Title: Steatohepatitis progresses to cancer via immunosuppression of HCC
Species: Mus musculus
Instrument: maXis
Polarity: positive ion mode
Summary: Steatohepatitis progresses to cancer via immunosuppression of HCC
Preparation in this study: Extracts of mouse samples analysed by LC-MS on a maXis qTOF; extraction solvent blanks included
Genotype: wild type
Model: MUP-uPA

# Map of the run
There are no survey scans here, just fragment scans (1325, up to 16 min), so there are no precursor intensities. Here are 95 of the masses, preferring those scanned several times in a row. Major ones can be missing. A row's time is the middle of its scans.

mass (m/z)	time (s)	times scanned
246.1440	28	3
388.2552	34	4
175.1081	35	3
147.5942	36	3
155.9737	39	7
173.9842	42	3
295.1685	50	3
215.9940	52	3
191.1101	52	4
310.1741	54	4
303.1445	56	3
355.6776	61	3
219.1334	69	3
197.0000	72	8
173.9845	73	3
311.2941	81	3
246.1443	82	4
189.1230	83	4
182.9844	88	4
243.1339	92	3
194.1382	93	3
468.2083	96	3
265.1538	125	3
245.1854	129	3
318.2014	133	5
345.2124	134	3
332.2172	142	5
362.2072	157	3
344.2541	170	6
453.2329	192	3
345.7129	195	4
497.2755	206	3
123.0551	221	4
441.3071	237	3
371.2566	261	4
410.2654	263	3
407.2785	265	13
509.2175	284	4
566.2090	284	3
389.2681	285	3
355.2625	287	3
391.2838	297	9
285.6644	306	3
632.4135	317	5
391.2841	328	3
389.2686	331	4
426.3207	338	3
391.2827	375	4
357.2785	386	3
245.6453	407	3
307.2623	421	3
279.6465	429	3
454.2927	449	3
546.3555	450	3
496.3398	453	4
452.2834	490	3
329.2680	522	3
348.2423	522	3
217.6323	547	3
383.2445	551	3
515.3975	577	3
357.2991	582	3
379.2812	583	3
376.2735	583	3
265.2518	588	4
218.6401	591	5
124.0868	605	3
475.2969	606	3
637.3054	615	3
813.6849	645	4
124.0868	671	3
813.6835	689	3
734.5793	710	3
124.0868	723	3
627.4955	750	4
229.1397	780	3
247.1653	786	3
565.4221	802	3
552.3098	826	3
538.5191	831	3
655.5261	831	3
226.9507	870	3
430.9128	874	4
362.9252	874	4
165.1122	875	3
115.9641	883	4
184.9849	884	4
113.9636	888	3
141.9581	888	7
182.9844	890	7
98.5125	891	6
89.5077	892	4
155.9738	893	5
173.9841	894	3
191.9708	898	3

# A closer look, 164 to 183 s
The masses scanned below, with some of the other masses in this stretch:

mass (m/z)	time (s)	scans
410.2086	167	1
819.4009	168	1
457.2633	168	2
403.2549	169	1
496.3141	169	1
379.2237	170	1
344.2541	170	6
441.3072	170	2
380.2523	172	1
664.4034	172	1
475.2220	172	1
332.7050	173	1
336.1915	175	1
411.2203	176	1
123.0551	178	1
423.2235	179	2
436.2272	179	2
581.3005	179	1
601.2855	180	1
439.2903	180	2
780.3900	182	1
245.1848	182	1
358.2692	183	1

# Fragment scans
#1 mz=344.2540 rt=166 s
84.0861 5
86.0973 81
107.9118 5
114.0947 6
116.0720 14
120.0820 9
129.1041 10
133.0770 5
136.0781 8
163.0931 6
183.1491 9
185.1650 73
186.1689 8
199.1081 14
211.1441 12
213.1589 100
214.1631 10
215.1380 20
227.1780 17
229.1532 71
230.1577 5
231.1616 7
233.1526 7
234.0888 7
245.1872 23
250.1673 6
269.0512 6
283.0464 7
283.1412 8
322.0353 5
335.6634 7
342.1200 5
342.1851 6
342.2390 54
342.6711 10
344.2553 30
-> C17H34N3O4+; most likely C17H33N3O4 as [M+H]+. No structure assigned. (p = 0.96)

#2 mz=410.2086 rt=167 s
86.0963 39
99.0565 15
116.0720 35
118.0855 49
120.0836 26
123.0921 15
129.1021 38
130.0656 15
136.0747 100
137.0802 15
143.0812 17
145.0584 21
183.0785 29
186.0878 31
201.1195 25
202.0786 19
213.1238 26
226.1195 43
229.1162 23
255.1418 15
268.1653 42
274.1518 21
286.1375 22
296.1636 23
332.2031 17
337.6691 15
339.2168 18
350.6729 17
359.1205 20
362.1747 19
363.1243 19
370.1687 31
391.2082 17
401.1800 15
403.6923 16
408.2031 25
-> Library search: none. No confident formula. Fragments with one fitting formula: 143.0812 C6H11N2O2+, 130.0656 C9H8N+, 129.1021 C6H13N2O+, 118.0855 C5H12NO2+, 86.0963 C5H12N+. Possible markers: 86.0963 (leucine or isoleucine immonium).

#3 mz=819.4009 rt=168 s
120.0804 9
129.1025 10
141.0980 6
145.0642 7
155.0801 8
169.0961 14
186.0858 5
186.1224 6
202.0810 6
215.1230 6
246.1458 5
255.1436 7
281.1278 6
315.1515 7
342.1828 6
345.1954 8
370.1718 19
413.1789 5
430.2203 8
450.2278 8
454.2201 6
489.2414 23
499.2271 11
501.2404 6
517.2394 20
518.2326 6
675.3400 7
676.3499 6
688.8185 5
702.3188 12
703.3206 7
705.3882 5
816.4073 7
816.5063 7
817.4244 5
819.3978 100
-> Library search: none. No confident formula. Fragments with one fitting formula: 129.1025 C6H13N2O+, 120.0804 C8H10N+. Possible markers: 120.0804 (phenylalanine immonium).

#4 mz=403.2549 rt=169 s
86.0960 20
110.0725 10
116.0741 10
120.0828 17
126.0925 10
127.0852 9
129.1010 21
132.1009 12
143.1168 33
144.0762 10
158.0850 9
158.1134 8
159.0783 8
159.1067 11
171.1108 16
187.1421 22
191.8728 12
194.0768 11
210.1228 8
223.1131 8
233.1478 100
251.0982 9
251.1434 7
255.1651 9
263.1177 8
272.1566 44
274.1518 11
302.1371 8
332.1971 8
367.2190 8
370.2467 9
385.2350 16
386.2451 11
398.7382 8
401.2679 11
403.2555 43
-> Ion formula C18H35N4O6+; adduct and structure open. A better scan would help confirm this.

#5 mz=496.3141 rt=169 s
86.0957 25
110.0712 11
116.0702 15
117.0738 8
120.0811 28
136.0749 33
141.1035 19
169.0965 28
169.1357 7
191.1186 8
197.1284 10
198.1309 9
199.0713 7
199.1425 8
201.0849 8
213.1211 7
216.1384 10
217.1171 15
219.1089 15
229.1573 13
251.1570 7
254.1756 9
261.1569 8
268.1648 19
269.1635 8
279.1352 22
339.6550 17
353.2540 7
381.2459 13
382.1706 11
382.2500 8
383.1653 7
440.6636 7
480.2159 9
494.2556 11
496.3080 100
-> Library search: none. No confident formula. Fragments with one fitting formula: 120.0811 C8H10N+, 116.0702 C5H10NO2+, 86.0957 C5H12N+. Possible markers: 120.0811 (phenylalanine immonium), 86.0957 (leucine or isoleucine immonium).

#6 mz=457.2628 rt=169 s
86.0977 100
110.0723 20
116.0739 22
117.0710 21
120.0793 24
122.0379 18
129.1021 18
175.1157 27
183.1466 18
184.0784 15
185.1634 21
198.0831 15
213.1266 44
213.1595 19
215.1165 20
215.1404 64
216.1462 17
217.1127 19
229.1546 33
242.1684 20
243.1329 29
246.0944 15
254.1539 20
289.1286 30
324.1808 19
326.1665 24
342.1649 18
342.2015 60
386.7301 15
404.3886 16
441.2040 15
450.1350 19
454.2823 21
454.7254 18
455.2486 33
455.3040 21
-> Best ion formula, uncertain: C21H37N4O7+. A better scan would help confirm this.

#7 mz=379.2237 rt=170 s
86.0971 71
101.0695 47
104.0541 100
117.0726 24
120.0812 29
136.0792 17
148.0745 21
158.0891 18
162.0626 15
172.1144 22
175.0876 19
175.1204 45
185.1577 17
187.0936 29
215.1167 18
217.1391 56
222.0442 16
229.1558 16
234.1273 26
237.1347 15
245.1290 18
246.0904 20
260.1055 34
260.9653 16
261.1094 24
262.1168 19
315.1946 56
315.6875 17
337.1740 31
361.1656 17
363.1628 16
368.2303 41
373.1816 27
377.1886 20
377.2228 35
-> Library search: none. No confident formula. Fragments with one fitting formula: 120.0812 C8H10N+, 86.0971 C5H12N+. Possible markers: 120.0812 (phenylalanine immonium), 86.0971 (leucine or isoleucine immonium).

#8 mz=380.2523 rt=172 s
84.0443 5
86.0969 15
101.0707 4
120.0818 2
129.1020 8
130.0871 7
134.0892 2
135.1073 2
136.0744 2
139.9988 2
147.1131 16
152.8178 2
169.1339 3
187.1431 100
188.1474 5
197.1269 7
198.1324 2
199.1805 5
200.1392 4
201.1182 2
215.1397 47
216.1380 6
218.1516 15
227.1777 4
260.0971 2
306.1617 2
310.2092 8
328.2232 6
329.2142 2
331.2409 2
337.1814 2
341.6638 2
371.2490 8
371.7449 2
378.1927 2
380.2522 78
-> Best ion formula, uncertain: C18H35N3NaO4+. This ion alone may not settle the call. (p = 0.70)

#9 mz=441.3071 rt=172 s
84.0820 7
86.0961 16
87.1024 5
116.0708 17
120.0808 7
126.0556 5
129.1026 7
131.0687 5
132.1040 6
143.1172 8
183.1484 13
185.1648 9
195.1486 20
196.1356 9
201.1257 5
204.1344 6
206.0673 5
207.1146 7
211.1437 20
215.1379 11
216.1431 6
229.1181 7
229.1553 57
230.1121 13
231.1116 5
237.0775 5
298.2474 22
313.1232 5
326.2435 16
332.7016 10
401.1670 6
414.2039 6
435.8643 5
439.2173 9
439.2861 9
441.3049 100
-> Best ion formula, uncertain: C22H41N4O5+. (p = 0.53)

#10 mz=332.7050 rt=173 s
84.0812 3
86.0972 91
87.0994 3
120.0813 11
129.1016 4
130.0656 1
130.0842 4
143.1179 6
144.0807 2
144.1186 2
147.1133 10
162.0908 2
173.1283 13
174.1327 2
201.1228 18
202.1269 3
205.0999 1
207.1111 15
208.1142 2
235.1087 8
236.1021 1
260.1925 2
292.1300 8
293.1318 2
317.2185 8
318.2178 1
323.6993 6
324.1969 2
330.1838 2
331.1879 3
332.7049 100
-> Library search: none. No confident formula. Fragments with one fitting formula: 120.0813 C8H10N+.

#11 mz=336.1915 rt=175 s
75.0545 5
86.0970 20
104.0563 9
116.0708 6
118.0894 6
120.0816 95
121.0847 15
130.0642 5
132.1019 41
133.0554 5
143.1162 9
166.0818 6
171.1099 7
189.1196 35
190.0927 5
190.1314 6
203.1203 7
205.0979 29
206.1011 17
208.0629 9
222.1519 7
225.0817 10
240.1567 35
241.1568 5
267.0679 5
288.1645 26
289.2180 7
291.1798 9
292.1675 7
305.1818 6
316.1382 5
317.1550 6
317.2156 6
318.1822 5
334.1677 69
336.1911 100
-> Ion formula C17H26N3O4+; adduct and structure open. A better scan would help confirm this.

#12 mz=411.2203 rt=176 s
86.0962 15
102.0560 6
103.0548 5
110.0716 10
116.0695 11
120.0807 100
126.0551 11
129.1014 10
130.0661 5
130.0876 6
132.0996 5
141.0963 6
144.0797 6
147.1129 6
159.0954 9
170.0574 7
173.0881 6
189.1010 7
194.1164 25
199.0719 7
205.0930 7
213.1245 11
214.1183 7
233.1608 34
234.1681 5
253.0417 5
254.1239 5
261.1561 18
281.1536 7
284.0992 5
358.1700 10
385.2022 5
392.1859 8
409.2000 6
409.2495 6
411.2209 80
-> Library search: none. No confident formula. Fragments with one fitting formula: 144.0797 C10H10N+, 126.0551 C6H8NO2+, 120.0807 C8H10N+, 103.0548 C8H7+, 86.0962 C5H12N+. Possible markers: 120.0807 (phenylalanine immonium).

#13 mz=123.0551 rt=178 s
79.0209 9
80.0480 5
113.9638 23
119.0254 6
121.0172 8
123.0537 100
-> C6H7N2O+; most likely C6H6N2O as [M+H]+. No structure assigned.

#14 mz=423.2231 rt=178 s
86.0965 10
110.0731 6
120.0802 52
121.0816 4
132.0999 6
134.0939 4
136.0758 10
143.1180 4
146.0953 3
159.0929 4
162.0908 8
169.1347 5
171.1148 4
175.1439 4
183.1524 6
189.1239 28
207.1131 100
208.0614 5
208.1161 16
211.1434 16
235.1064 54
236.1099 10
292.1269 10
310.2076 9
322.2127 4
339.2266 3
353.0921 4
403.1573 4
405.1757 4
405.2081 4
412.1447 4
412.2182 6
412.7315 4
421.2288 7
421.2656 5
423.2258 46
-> Fragment formulas: 235.1064 C12H15N2O3+, 211.1434 C11H19N2O2+, 207.1131 C11H15N2O2+, 189.1239 C8H17N2O3+, 136.0758 C8H10NO+, 120.0802 C8H10N+. C20H31N4O6+; most likely C20H30N4O6 as [M+H]+. No structure assigned. (p = 0.95). Likely class: Polypeptides.
Chance of each structure for C20H30N4O6 [M+H]+: CC(C)CC(NC(=O)CNC(=O)C(Cc1ccccc1)NC(=O)C(N)CO)C(=O)O (in silico), p=0.10; CCC(C)C(NC(=O)CNC(=O)C(Cc1ccccc1)NC(=O)C(N)CO)C(=O)O (in silico), p=0.06; something else, p=0.84

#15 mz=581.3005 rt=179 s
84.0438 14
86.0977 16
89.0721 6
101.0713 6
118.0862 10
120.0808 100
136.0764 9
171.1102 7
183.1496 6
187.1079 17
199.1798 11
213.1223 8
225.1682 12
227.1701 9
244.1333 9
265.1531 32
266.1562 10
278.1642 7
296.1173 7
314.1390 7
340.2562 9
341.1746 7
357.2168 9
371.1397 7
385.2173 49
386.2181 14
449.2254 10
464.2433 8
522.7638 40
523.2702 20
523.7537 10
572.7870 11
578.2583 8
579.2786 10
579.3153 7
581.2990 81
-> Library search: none. No confident formula. Fragments with one fitting formula: 120.0808 C8H10N+, 118.0862 C5H12NO2+, 101.0713 C4H9N2O+, 84.0438 C4H6NO+. Possible markers: 120.0808 (phenylalanine immonium).

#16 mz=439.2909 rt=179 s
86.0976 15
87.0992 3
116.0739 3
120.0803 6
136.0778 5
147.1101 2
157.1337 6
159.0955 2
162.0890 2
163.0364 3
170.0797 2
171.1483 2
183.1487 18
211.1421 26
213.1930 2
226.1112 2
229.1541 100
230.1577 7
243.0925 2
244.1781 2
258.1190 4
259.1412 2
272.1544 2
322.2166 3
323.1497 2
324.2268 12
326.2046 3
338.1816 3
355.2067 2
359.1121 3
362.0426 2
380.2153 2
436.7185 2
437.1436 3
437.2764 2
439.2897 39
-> C22H39N4O5+; most likely C22H38N4O5 as [M+H]+. No structure assigned. A better scan would help confirm this. (p = 0.92)

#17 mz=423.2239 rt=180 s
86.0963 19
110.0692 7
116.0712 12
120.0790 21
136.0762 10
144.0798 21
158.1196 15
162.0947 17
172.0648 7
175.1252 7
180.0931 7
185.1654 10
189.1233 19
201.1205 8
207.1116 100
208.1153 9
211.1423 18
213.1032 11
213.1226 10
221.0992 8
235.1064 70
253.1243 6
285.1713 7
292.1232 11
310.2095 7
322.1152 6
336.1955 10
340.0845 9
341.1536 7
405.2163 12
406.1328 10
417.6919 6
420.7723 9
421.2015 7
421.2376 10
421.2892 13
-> C20H31N4O6+; most likely C20H30N4O6 as [M+H]+. No structure assigned. (p = 0.88). Likely class: Polypeptides. A better scan would help confirm this.
Chance of each structure for C20H30N4O6 [M+H]+: CC(C)CC(NC(=O)CNC(=O)C(Cc1ccccc1)NC(=O)C(N)CO)C(=O)O (in silico), p=0.08; CCC(C)C(NC(=O)CNC(=O)C(Cc1ccccc1)NC(=O)C(N)CO)C(=O)O (in silico), p=0.05; something else, p=0.87

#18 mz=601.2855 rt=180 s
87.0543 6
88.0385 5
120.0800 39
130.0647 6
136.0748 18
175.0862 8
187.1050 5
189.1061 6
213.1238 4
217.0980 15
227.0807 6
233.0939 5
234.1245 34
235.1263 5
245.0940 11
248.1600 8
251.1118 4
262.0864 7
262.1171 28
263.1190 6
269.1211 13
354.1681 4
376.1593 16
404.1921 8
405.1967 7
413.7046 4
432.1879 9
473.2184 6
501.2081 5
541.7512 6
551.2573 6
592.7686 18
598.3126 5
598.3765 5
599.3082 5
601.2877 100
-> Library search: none. No confident formula. Fragments with one fitting formula: 130.0647 C9H8N+, 120.0800 C8H10N+, 88.0385 C3H6NO2+, 87.0543 C3H7N2O+. Possible markers: 120.0800 (phenylalanine immonium).

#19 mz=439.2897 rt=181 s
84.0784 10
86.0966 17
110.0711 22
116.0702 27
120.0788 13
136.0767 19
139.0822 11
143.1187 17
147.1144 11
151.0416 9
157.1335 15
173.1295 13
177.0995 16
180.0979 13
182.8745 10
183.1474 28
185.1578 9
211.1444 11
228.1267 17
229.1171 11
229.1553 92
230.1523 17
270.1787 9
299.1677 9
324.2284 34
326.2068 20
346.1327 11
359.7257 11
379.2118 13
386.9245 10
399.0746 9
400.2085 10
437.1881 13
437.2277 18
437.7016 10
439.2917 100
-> C22H39N4O5+; most likely C22H38N4O5 as [M+H]+. No structure assigned. (p = 0.87). Likely class: Polypeptides. A better scan would help confirm this.
Chance of each structure for C22H38N4O5 [M+H]+: CCC(C)C(N)C(=O)N1CCCC1C(=O)NC(CC(C)C)C(=O)N1CCCC1C(=O)O (in silico), p=0.06; CC(C)CC(N)C(=O)N1CCCC1C(=O)NC(CC(C)C)C(=O)N1CCCC1C(=O)O (in silico), p=0.05; CCC(C)C(NC(=O)C1CCCN1C(=O)C(N)CC(C)C)C(=O)N1CCCC1C(=O)O (in silico), p=0.03; something else, p=0.86

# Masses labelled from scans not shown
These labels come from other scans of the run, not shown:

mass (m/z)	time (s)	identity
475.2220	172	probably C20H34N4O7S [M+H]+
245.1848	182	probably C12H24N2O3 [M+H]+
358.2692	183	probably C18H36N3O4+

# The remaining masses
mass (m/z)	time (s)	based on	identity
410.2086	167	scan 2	unknown
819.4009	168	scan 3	unknown
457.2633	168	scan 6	tentatively C21H37N4O7+
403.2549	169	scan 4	probably C18H35N4O6+
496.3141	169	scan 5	unknown
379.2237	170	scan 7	unknown
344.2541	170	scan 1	probably C17H33N3O4 [M+H]+
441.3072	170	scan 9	tentatively C22H41N4O5+
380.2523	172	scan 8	tentatively C18H35N3NaO4+
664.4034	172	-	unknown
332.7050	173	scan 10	unknown
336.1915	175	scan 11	probably C17H26N3O4+
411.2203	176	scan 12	unknown
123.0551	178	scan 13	probably C6H6N2O [M+H]+
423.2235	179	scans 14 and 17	probably C20H30N4O6 [M+H]+
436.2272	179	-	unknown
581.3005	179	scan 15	unknown
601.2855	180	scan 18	unknown
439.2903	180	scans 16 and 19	probably C22H38N4O5 [M+H]+
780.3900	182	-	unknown